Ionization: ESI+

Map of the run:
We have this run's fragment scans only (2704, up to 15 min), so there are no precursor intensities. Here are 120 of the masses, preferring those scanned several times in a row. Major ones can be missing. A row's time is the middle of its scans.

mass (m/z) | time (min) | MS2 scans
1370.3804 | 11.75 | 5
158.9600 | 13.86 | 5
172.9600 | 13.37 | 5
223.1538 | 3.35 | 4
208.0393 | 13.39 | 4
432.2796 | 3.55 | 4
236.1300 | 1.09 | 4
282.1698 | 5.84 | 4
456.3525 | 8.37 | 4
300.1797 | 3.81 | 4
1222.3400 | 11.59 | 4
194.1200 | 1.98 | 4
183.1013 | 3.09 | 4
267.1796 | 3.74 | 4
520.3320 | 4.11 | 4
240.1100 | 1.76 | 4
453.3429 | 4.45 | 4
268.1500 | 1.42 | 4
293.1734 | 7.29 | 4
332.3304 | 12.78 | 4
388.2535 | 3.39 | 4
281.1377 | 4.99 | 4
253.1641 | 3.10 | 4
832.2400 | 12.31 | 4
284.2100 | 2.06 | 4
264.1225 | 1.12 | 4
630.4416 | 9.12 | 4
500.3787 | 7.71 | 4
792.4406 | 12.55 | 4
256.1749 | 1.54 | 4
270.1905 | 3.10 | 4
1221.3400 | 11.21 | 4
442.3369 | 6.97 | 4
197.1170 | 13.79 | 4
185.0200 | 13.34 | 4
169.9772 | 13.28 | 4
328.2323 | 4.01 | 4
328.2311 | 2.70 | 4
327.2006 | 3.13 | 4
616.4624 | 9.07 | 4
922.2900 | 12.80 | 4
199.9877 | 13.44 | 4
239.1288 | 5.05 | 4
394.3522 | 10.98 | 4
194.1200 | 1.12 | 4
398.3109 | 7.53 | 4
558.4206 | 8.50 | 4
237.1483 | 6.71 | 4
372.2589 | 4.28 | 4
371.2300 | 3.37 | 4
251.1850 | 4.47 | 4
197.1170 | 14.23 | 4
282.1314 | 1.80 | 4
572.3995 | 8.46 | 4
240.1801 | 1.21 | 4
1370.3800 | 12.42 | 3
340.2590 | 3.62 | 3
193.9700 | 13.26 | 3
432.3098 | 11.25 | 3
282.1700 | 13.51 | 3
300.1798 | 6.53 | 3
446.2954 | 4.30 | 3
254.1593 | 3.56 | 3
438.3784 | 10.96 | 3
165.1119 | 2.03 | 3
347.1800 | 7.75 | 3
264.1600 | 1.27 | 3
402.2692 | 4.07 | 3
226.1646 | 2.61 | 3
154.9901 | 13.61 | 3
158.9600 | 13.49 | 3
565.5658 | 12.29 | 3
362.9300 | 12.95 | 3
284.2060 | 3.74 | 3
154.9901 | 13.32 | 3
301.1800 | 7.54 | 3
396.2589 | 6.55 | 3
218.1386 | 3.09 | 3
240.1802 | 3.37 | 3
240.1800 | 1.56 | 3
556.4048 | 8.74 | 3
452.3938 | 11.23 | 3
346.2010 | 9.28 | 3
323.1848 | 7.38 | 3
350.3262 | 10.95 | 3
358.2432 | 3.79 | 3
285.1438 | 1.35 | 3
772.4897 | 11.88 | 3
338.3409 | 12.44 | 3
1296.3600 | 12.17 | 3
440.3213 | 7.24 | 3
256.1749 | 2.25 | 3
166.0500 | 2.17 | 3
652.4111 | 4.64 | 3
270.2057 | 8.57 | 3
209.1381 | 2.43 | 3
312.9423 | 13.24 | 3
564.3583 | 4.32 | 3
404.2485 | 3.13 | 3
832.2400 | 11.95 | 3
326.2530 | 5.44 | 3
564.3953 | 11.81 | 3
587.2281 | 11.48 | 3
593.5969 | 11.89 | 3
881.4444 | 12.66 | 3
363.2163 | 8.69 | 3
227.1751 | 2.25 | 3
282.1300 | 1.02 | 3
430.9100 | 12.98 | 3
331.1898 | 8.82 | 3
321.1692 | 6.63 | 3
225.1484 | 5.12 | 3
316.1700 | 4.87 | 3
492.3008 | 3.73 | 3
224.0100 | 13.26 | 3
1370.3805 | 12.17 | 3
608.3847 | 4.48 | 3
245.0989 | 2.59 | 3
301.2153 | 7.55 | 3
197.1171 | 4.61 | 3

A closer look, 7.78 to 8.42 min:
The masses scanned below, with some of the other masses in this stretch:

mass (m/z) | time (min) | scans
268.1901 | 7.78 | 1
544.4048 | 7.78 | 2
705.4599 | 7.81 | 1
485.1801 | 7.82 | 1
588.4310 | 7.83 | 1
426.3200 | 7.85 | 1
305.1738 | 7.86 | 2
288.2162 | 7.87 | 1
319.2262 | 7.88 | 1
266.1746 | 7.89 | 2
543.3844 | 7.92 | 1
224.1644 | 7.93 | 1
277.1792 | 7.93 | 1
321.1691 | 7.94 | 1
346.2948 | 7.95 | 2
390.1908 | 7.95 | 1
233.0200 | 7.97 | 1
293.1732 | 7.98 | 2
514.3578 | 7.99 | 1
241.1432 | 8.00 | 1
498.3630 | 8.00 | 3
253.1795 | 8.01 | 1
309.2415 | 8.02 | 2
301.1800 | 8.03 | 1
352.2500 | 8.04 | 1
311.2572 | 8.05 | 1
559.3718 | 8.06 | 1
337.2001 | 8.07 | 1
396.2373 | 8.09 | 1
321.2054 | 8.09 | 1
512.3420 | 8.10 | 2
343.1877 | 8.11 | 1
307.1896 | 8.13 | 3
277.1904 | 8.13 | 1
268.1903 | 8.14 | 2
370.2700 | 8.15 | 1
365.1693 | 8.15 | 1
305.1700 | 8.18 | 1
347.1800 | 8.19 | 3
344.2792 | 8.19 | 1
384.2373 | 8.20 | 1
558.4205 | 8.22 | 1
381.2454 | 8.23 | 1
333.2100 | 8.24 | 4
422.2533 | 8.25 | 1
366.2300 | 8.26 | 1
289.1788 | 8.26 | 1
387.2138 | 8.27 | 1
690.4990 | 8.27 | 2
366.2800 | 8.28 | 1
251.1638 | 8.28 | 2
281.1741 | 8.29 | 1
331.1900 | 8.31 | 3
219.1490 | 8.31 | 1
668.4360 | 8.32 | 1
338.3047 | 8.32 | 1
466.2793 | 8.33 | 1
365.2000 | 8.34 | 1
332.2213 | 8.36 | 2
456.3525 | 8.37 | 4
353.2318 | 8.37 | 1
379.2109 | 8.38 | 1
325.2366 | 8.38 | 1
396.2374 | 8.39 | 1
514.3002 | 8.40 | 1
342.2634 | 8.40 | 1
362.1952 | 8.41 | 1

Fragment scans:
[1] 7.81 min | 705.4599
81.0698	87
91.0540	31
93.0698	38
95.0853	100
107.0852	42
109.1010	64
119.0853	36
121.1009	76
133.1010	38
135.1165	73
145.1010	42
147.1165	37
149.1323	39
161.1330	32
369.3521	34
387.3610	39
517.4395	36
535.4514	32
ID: Fragments with one fitting formula: 149.1323 C11H17+, 147.1165 C11H15+, 135.1165 C10H15+, 119.0853 C9H11+, 109.1010 C8H13+, 107.0852 C8H11+, 95.0853 C7H11+, 93.0698 C7H9+, 91.0540 C7H7+, 81.0698 C6H9+. Candidate ion formulas, none certain: C39H66N2O7P+ 0.15.

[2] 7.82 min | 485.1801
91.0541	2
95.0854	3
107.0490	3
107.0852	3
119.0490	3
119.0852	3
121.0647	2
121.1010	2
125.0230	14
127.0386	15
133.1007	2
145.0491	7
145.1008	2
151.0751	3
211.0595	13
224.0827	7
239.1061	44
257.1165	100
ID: The ion is C26H29O9+.
Annotated peaks: 125.0230 = C6H5O3+ | 127.0386 = C6H7O3+ | 145.0491 = C6H9O4+ | 211.0595 = C10H11O5+ | 239.1061 = C16H15O2+ | 257.1165 = C16H17O3+

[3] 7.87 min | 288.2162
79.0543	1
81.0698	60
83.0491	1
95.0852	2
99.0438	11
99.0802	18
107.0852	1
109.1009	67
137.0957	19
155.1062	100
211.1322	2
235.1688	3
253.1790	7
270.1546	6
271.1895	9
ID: The ion is C15H30NO4+.
Annotated peaks: 81.0698 = C6H9+ | 99.0438 = C5H7O2+ | 99.0802 = C6H11O+ | 109.1009 = C8H13+ | 137.0957 = C9H13O+ | 155.1062 = C9H15O2+ | 253.1790 = C15H25O3+ loss of H2O + NH3 | 271.1895 = C15H27O4+ loss of NH3

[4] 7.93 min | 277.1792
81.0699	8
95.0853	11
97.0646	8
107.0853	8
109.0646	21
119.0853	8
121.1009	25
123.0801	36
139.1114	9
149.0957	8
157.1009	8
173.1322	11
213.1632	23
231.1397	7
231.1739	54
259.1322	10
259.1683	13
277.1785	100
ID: [M+H]+ of C17H24O3; best candidate, uncertain: 13-Keto-8(14)-Podocarpen-18-oic acid, CC1(C(=O)O)CCCC2(C)C3CCC(=O)C=C3CCC12.
Annotated peaks: 81.0699 = C6H9+ | 95.0853 = C7H11+ | 97.0646 = C6H9O+ | 107.0853 = C8H11+ | 109.0646 = C7H9O+ | 119.0853 = C9H11+ | 123.0801 = C8H11O+ | 139.1114 = C9H15O+ | 149.0957 = C10H13O+ | 157.1009 = C12H13+ | 173.1322 = C13H17+ | 213.1632 = C16H21+ loss of CH2O2 + H2O | 231.1739 = C16H23O+ loss of CH2O2 | 259.1683 = C17H23O2+ loss of H2O | 277.1785 = precursor
Ranked candidates for C17H24O3 [M+H]+: 0.59 13-Keto-8(14)-Podocarpen-18-oic acid, CC1(C(=O)O)CCCC2(C)C3CCC(=O)C=C3CCC12 | 0.04 CC1(C(=O)O)CCC2C(CCC3=CC(=O)CCC32C)C1 | 0.03 CC(C)=C1CC(C)(C(=O)O)C23CCCC12CC(=O)CC3 | 0.34 something else

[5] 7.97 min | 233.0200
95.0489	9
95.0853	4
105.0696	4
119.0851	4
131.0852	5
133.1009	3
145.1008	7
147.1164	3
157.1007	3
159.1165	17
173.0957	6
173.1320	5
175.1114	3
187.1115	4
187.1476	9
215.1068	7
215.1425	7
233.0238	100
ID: Fragments with one fitting formula: 95.0489 C6H7O+.

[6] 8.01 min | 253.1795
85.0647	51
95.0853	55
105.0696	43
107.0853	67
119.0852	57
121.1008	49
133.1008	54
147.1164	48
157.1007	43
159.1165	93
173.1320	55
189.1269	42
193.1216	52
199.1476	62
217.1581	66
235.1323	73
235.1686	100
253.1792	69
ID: Ion C15H25O3+, likely [M+H]+ of C15H24O3; structure open.
Annotated peaks: 85.0647 = C5H9O+ | 95.0853 = C7H11+ | 105.0696 = C8H9+ | 107.0853 = C8H11+ | 119.0852 = C9H11+ | 147.1164 = C11H15+ | 157.1007 = C12H13+ | 173.1320 = C13H17+ | 189.1269 = C13H17O+ | 193.1216 = C12H17O2+ loss of C3H8O | 199.1476 = C15H19+ loss of 3 H2O | 217.1581 = C15H21O+ loss of 2 H2O | 235.1686 = C15H23O2+ loss of H2O | 253.1792 = precursor

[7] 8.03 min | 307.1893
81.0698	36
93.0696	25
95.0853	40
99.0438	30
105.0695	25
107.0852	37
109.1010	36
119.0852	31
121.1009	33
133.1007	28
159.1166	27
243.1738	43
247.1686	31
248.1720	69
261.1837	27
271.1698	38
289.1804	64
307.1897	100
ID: The ion is C18H27O4+.
Annotated peaks: 81.0698 = C6H9+ | 93.0696 = C7H9+ | 95.0853 = C7H11+ | 99.0438 = C5H7O2+ | 105.0695 = C8H9+ | 107.0852 = C8H11+ | 109.1010 = C8H13+ | 119.0852 = C9H11+ | 243.1738 = C17H23O+ loss of CH2O2 + H2O | 247.1686 = C16H23O2+ loss of C2H4O2 | 261.1837 = C17H25O2+ loss of CH2O2 | 307.1897 = precursor

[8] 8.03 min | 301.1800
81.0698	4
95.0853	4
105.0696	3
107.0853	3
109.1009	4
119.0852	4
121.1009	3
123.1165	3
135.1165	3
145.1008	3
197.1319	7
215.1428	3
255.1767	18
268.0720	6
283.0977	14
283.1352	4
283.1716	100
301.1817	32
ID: The ion is C19H25O3+. May be an in-source fragment.

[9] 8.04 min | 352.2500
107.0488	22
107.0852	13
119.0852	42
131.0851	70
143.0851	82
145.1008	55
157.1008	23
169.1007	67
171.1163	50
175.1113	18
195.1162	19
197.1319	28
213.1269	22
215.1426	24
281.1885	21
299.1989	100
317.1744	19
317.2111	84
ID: Fragments with one fitting formula: 143.0851 C11H11+, 131.0851 C10H11+, 119.0852 C9H11+, 107.0852 C8H11+, 107.0488 C7H7O+.

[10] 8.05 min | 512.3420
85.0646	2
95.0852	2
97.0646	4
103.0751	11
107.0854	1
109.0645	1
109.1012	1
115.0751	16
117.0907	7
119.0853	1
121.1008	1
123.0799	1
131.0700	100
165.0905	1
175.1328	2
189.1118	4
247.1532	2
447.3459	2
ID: Best ion formula, uncertain: C24H50NO10+.
Annotated peaks: 103.0751 = C5H11O2+ | 115.0751 = C6H11O2+ | 117.0907 = C6H13O2+ | 131.0700 = C6H11O3+ | 189.1118 = C9H17O4+

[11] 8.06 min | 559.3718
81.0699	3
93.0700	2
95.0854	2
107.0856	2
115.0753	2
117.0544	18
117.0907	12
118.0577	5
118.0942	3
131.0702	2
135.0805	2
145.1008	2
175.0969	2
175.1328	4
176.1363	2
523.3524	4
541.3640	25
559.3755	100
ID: Best ion formula, uncertain: C32H51N2O6+. A better scan would help confirm this.
Annotated peaks: 81.0699 = C6H9+ | 93.0700 = C7H9+ | 95.0854 = C7H11+ | 107.0856 = C8H11+ | 115.0753 = C6H11O2+ | 117.0544 = C5H9O3+ | 117.0907 = C6H13O2+ | 131.0702 = C6H11O3+ | 135.0805 = C9H11O+ | 175.0969 = C8H15O4+ | 175.1328 = C9H19O3+ | 523.3524 = C32H47N2O4+ loss of 2 H2O | 541.3640 = C32H49N2O5+ loss of H2O | 559.3755 = precursor

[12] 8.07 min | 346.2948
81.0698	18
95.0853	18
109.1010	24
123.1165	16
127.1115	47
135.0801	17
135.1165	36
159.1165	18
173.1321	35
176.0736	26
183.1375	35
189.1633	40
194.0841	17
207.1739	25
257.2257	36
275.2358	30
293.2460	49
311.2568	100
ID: Mass differences fit H2O + NH3 to 311.2568. Candidate ion formulas, none certain: C19H40NO4+ 0.77. The first would be C19H36O4 as [M+NH4]+. If C19H40NO4+: assigned ions: 311.2568 C19H35O3+, 293.2460 C19H33O2+, 275.2358 C19H31O+, 257.2257 C19H29+, 189.1633 C14H21+, 183.1375 C11H19O2+, 173.1321 C13H17+, 135.1165 C10H15+, 135.0801 C9H11O+, 127.1115 C8H15O+, 123.1165 C9H15+, 109.1010 C8H13+, 95.0853 C7H11+, 81.0698 C6H9+.

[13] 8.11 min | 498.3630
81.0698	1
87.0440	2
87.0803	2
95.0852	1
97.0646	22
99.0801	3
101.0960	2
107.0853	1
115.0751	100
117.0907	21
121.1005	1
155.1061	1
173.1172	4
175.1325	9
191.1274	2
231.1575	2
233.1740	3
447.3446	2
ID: Ion C24H52NO9+, likely [M+NH4]+ of C24H48O9; structure open.
Annotated peaks: 97.0646 = C6H9O+ | 115.0751 = C6H11O2+ | 117.0907 = C6H13O2+ | 173.1172 = C9H17O3+ | 175.1325 = C9H19O3+

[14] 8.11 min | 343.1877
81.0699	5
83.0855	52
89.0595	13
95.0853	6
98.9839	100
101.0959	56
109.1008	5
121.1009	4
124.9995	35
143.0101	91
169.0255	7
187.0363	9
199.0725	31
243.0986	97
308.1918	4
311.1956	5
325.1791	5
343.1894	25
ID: [M+H]+ of C14H31O7P; best candidate, uncertain: bis(2-butoxyethyl) 2-hydroxyethyl phosphate, CCCCOCCOP(=O)(OCCO)OCCOCCCC.
Annotated peaks: 81.0699 = C6H9+ | 83.0855 = C6H11+ | 89.0595 = C4H9O2+ | 95.0853 = C7H11+ | 98.9839 = H4O4P+ | 101.0959 = C6H13O+ | 109.1008 = C8H13+ | 124.9995 = C2H6O4P+ | 143.0101 = C2H8O5P+ | 169.0255 = C4H10O5P+ | 187.0363 = C4H12O6P+ | 199.0725 = C6H16O5P+ | 243.0986 = C8H20O6P+ | 343.1894 = precursor
Ranked candidates for C14H31O7P [M+H]+: 0.62 bis(2-butoxyethyl) 2-hydroxyethyl phosphate, CCCCOCCOP(=O)(OCCO)OCCOCCCC | 0.05 CCCCOCCOCCOP(=O)(O)OCCOCCCC (in silico) | 0.33 something else

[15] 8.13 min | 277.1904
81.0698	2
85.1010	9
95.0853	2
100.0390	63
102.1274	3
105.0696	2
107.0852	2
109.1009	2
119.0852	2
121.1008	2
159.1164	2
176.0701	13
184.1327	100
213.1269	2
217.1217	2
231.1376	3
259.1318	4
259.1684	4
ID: Ion C16H25N2O2+, likely [M+H]+ of C16H24N2O2; structure open.
Annotated peaks: 85.1010 = C6H13+ | 100.0390 = C4H6NO2+ | 176.0701 = C10H10NO2+ | 184.1327 = C10H18NO2+ loss of C6H7N
Ranked candidates for C16H24N2O2 [M+H]+: 0.33 N-hexyl-N'-phenylbutanediamide, CCCCCCNC(=O)CCC(=O)Nc1ccccc1 | 0.67 something else

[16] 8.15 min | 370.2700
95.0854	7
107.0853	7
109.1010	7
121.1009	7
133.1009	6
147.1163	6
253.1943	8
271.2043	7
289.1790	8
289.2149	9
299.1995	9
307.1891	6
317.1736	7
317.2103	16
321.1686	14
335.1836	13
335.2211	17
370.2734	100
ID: Fragments with one fitting formula: 147.1163 C11H15+, 109.1010 C8H13+, 107.0853 C8H11+, 95.0854 C7H11+.

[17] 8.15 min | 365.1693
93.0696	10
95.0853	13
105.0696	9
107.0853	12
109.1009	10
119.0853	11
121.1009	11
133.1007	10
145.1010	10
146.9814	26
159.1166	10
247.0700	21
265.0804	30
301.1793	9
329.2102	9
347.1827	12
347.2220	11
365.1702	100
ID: Appears at about the same time as scan 14, and the two masses fit one molecule, C14H31O7P, as [M+H]+ there and [M+Na]+ here. So this ion is probably C14H31NaO7P+.
Annotated peaks: 93.0696 = C7H9+ | 95.0853 = C7H11+ | 105.0696 = C8H9+ | 107.0853 = C8H11+ | 109.1009 = C8H13+ | 119.0853 = C9H11+ | 146.9814 = C2H5NaO4P+ | 247.0700 = C8H17NaO5P+ | 265.0804 = C8H19NaO6P+ | 365.1702 = precursor
Ranked candidates for C14H31O7P [M+Na]+: 0.47 bis(2-butoxyethyl) 2-hydroxyethyl phosphate, CCCCOCCOP(=O)(OCCO)OCCOCCCC | 0.53 something else

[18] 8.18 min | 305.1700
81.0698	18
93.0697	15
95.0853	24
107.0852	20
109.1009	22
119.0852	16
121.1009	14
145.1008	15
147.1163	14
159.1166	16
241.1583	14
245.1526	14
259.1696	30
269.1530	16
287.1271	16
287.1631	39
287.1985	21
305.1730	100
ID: Fragments with one fitting formula: 147.1163 C11H15+, 119.0852 C9H11+, 109.1009 C8H13+, 107.0852 C8H11+, 95.0853 C7H11+, 93.0697 C7H9+, 81.0698 C6H9+.

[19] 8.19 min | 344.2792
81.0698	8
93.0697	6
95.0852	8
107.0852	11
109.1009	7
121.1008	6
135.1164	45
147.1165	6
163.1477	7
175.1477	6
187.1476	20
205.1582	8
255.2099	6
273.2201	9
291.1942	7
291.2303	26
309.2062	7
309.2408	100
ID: Ion C19H38NO4+, likely [M+NH4]+ of C19H34O4; structure open.
Annotated peaks: 81.0698 = C6H9+ | 93.0697 = C7H9+ | 95.0852 = C7H11+ | 107.0852 = C8H11+ | 109.1009 = C8H13+ | 135.1164 = C10H15+ | 147.1165 = C11H15+ | 163.1477 = C12H19+ | 175.1477 = C13H19+ | 187.1476 = C14H19+ | 255.2099 = C19H27+ | 273.2201 = C19H29O+ | 291.2303 = C19H31O2+ loss of 2 H2O + NH3 | 309.2408 = C19H33O3+ loss of H2O + NH3

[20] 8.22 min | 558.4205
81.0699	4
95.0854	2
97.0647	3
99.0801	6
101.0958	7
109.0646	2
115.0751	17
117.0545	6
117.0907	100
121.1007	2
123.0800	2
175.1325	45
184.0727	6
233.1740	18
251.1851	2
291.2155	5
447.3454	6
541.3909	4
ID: [M+NH4]+ of C27H56O10; best candidate, uncertain: PPG (9), CC(O)COC(C)COC(C)COC(C)COC(C)COC(C)COC(C)COC(C)COC(C)CO.
Annotated peaks: 99.0801 = C6H11O+ | 101.0958 = C6H13O+ | 115.0751 = C6H11O2+ | 117.0545 = C5H9O3+ | 117.0907 = C6H13O2+ | 175.1325 = C9H19O3+ | 233.1740 = C12H25O4+ | 291.2155 = C15H31O5+
Ranked candidates for C27H56O10 [M+NH4]+: 0.66 PPG (9), CC(O)COC(C)COC(C)COC(C)COC(C)COC(C)COC(C)COC(C)COC(C)CO | 0.34 something else

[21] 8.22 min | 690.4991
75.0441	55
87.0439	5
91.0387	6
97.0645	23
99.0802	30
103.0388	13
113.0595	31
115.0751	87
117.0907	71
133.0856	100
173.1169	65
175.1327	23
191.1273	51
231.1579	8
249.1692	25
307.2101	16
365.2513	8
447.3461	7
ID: Ion C33H72NO13+, likely [M+NH4]+ of C33H68O13; structure open.
Annotated peaks: 75.0441 = C3H7O2+ | 87.0439 = C4H7O2+ | 91.0387 = C3H7O3+ | 97.0645 = C6H9O+ | 99.0802 = C6H11O+ | 103.0388 = C4H7O3+ | 113.0595 = C6H9O2+ | 115.0751 = C6H11O2+ | 117.0907 = C6H13O2+ | 173.1169 = C9H17O3+ | 175.1327 = C9H19O3+ | 191.1273 = C9H19O4+ | 231.1579 = C12H23O4+ | 249.1692 = C12H25O5+ | 307.2101 = C15H31O6+ | 365.2513 = C18H37O7+

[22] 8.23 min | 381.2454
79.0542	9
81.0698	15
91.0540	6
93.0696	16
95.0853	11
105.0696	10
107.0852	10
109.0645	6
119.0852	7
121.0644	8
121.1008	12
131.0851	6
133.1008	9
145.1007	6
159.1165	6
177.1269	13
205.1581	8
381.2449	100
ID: Candidate ion formulas, none certain: C22H37O3S+ 0.57. If C22H37O3S+: fragment formulas: 205.1581 C14H21O+, 177.1269 C12H17O+, 131.0851 C10H11+, 121.0644 C8H9O+, 119.0852 C9H11+, 109.0645 C7H9O+, 107.0852 C8H11+, 105.0696 C8H9+, 95.0853 C7H11+, 93.0696 C7H9+, 91.0540 C7H7+, 81.0698 C6H9+, 79.0542 C6H7+.

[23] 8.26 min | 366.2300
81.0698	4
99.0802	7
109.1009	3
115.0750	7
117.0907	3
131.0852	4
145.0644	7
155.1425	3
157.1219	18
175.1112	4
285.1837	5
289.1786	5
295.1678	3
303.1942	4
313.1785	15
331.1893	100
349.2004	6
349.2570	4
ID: Fragments with one fitting formula: 157.1219 C9H17O2+, 115.0750 C6H11O2+, 99.0802 C6H11O+.

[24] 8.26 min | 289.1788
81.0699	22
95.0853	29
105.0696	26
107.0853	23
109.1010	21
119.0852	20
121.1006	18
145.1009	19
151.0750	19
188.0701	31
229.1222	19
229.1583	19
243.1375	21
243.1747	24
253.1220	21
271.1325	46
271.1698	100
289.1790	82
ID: The ion is C18H25O3+.
Annotated peaks: 81.0699 = C6H9+ | 95.0853 = C7H11+ | 105.0696 = C8H9+ | 107.0853 = C8H11+ | 109.1010 = C8H13+ | 119.0852 = C9H11+ | 151.0750 = C9H11O2+ | 229.1222 = C15H17O2+ loss of C3H8O | 229.1583 = C16H21O+ loss of C2H4O2 | 243.1375 = C16H19O2+ loss of C2H6O | 243.1747 = C17H23O+ loss of CH2O2 | 289.1790 = precursor

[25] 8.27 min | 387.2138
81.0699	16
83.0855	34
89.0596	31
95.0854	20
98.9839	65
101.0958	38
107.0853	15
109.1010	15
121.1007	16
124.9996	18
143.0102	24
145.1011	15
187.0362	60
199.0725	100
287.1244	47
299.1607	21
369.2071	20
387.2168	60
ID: Candidate ion formulas, none certain: C16H36O8P+ 0.65; C21H32NaO5+ 0.14. The first would be C16H35O8P as [M+H]+. If C16H36O8P+: assigned product ions: 299.1607 C12H28O6P+, 287.1244 C10H24O7P+, 199.0725 C6H16O5P+, 187.0362 C4H12O6P+, 143.0102 C2H8O5P+, 124.9996 C2H6O4P+, 109.1010 C8H13+, 107.0853 C8H11+, 101.0958 C6H13O+, 98.9839 H4O4P+, 95.0854 C7H11+, 89.0596 C4H9O2+, 83.0855 C6H11+, 81.0699 C6H9+.

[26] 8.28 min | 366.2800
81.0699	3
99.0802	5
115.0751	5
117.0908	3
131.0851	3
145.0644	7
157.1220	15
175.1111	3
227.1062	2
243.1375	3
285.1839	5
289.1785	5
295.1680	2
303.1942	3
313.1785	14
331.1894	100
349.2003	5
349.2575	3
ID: Fragments with one fitting formula: 157.1220 C9H17O2+, 115.0751 C6H11O2+, 99.0802 C6H11O+.

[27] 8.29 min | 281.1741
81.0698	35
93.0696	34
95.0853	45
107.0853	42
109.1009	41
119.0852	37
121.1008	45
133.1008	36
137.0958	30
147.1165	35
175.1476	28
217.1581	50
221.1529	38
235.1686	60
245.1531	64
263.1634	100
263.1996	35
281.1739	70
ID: The ion is C16H25O4+.
Annotated peaks: 81.0698 = C6H9+ | 93.0696 = C7H9+ | 95.0853 = C7H11+ | 107.0853 = C8H11+ | 109.1009 = C8H13+ | 119.0852 = C9H11+ | 137.0958 = C9H13O+ | 147.1165 = C11H15+ | 175.1476 = C13H19+ | 217.1581 = C15H21O+ loss of CH2O2 + H2O | 221.1529 = C14H21O2+ loss of C2H4O2 | 235.1686 = C15H23O2+ loss of CH2O2 | 245.1531 = C16H21O2+ loss of 2 H2O | 263.1634 = C16H23O3+ loss of H2O | 281.1739 = precursor
Ranked candidates for C16H24O4 [M+H]+: 0.14 CC1CCCC=CC2CC(O)CC2C(O)C=CC(=O)O1 | 0.05 CC1CCC2C(C)(C)C(=O)OC3OC4(C)CCC1C32O4 | 0.04 CCC1C(=O)OC2OC3(C)CCC4C(C)CCC1C24O3 | 0.03 CC1CCC2(C=O)C(CO)=CCCC2C1(C)CC(=O)O | 0.74 something else

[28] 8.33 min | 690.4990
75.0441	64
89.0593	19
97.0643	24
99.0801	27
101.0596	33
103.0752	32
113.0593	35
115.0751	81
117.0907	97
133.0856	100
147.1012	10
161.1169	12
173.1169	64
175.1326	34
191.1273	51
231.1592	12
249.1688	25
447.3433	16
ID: Ion C33H72NO13+, likely [M+NH4]+ of C33H68O13; structure open.
Annotated peaks: 75.0441 = C3H7O2+ | 89.0593 = C4H9O2+ | 97.0643 = C6H9O+ | 99.0801 = C6H11O+ | 101.0596 = C5H9O2+ | 103.0752 = C5H11O2+ | 113.0593 = C6H9O2+ | 115.0751 = C6H11O2+ | 117.0907 = C6H13O2+ | 147.1012 = C7H15O3+ | 161.1169 = C8H17O3+ | 173.1169 = C9H17O3+ | 175.1326 = C9H19O3+ | 191.1273 = C9H19O4+ | 231.1592 = C12H23O4+ | 249.1688 = C12H25O5+

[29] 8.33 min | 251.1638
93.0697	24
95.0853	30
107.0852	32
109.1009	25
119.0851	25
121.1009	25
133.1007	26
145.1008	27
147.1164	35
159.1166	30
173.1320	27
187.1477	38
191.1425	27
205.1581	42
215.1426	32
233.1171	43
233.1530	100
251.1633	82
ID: Ion C15H23O3+, likely [M+H]+ of C15H22O3; structure open.
Annotated peaks: 93.0697 = C7H9+ | 95.0853 = C7H11+ | 107.0852 = C8H11+ | 109.1009 = C8H13+ | 119.0851 = C9H11+ | 147.1164 = C11H15+ | 173.1320 = C13H17+ loss of C2H6O3 | 187.1477 = C14H19+ loss of CH2O2 + H2O | 191.1425 = C13H19O+ loss of C2H4O2 | 205.1581 = C14H21O+ loss of CH2O2 | 215.1426 = C15H19O+ loss of 2 H2O | 233.1530 = C15H21O2+ loss of H2O | 251.1633 = precursor

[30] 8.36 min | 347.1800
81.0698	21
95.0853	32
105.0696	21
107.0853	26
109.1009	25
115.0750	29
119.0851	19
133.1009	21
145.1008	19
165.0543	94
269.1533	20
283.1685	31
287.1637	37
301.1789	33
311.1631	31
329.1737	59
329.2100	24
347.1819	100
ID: Fragments with one fitting formula: 119.0851 C9H11+, 115.0750 C6H11O2+, 109.1009 C8H13+, 107.0853 C8H11+, 105.0696 C8H9+, 95.0853 C7H11+, 81.0698 C6H9+.

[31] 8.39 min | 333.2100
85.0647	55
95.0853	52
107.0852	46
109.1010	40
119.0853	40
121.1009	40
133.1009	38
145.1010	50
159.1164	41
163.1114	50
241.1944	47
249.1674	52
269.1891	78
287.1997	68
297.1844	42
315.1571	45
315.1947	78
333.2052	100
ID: Fragments with one fitting formula: 119.0853 C9H11+, 109.1010 C8H13+, 107.0852 C8H11+, 95.0853 C7H11+, 85.0647 C5H9O+.

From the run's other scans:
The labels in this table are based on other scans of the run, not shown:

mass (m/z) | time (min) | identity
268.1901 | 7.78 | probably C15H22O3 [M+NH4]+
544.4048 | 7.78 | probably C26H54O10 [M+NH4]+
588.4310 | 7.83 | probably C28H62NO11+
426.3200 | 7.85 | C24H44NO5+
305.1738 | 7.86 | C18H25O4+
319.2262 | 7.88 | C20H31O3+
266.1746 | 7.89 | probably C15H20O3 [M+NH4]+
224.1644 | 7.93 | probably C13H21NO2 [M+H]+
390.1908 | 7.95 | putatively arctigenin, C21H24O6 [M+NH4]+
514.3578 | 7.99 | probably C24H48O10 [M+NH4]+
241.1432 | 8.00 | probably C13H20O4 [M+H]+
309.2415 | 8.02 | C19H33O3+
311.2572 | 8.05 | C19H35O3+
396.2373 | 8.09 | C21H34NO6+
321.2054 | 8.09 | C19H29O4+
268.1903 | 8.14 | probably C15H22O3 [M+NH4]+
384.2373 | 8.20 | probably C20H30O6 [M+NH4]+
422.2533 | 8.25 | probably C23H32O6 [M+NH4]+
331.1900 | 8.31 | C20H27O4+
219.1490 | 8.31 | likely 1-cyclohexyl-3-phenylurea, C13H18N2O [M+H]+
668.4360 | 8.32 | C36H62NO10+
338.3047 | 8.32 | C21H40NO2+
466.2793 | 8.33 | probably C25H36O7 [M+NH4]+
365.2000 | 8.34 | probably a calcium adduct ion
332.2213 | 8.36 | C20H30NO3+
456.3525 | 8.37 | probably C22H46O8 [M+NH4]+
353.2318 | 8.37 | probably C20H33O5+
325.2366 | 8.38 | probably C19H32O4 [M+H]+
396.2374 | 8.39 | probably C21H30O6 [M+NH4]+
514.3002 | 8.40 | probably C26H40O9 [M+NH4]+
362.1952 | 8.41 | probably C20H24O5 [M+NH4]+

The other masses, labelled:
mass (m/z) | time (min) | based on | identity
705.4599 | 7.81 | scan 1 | unassigned
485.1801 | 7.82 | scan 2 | C26H29O9+
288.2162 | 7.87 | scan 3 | C15H30NO4+
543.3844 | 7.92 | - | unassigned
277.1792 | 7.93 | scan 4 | tentatively 13-Keto-8(14)-Podocarpen-18-oic acid, C17H24O3 [M+H]+
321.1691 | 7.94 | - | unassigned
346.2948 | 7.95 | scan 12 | unassigned
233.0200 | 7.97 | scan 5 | unassigned
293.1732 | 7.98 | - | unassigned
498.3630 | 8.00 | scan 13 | probably C24H48O9 [M+NH4]+
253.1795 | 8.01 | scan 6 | probably C15H24O3 [M+H]+
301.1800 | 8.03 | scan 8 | probably C19H25O3+
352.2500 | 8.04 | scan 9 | unassigned
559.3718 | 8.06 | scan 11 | tentatively C32H51N2O6+
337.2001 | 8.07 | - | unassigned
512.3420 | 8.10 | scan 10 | tentatively C24H50NO10+
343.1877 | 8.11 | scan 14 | tentatively bis(2-butoxyethyl) 2-hydroxyethyl phosphate, C14H31O7P [M+H]+, usually a lab contaminant
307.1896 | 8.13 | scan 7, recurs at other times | C18H27O4+ (perhaps background, or a peak's tail)
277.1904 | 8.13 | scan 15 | probably C16H24N2O2 [M+H]+
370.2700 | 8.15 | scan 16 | unassigned
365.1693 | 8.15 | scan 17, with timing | probably [M+Na]+ of the molecule that gives 343.1877 (tentatively bis(2-butoxyethyl) 2-hydroxyethyl phosphate), usually a lab contaminant
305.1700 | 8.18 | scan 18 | unassigned
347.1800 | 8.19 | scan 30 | unassigned
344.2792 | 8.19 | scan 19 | probably C19H34O4 [M+NH4]+
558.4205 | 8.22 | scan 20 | tentatively PPG (9), C27H56O10 [M+NH4]+, usually a lab contaminant
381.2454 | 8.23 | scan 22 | unassigned
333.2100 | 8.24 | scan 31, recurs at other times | unassigned (perhaps background, or a peak's tail)
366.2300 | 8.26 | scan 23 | unassigned
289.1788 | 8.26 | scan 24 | C18H25O3+
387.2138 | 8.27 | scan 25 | unassigned
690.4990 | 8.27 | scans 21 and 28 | probably C33H68O13 [M+NH4]+
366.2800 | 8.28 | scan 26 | unassigned
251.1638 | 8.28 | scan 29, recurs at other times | probably C15H22O3 [M+H]+ (perhaps background, or a peak's tail)
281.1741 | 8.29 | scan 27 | C16H25O4+
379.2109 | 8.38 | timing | probably [M+H]+ of the molecule that gives 396.2374 (C21H30O6)
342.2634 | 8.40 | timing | probably [M+NH4]+ of the molecule that gives 325.2366 (C19H32O4)

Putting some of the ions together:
- At 8.11 min, 2 masses probably come from one molecule, tentatively bis(2-butoxyethyl) 2-hydroxyethyl phosphate (C14H31O7P), usually a lab contaminant: 343.1877 [M+H]+ and 365.1693 [M+Na]+.
- At 8.38 min, 2 masses probably come from one molecule, C19H32O4: 325.2366 [M+H]+ and 342.2634 [M+NH4]+.
- At 8.39 min, 2 masses probably come from one molecule, C21H30O6: 396.2374 [M+NH4]+ and 379.2109 [M+H]+.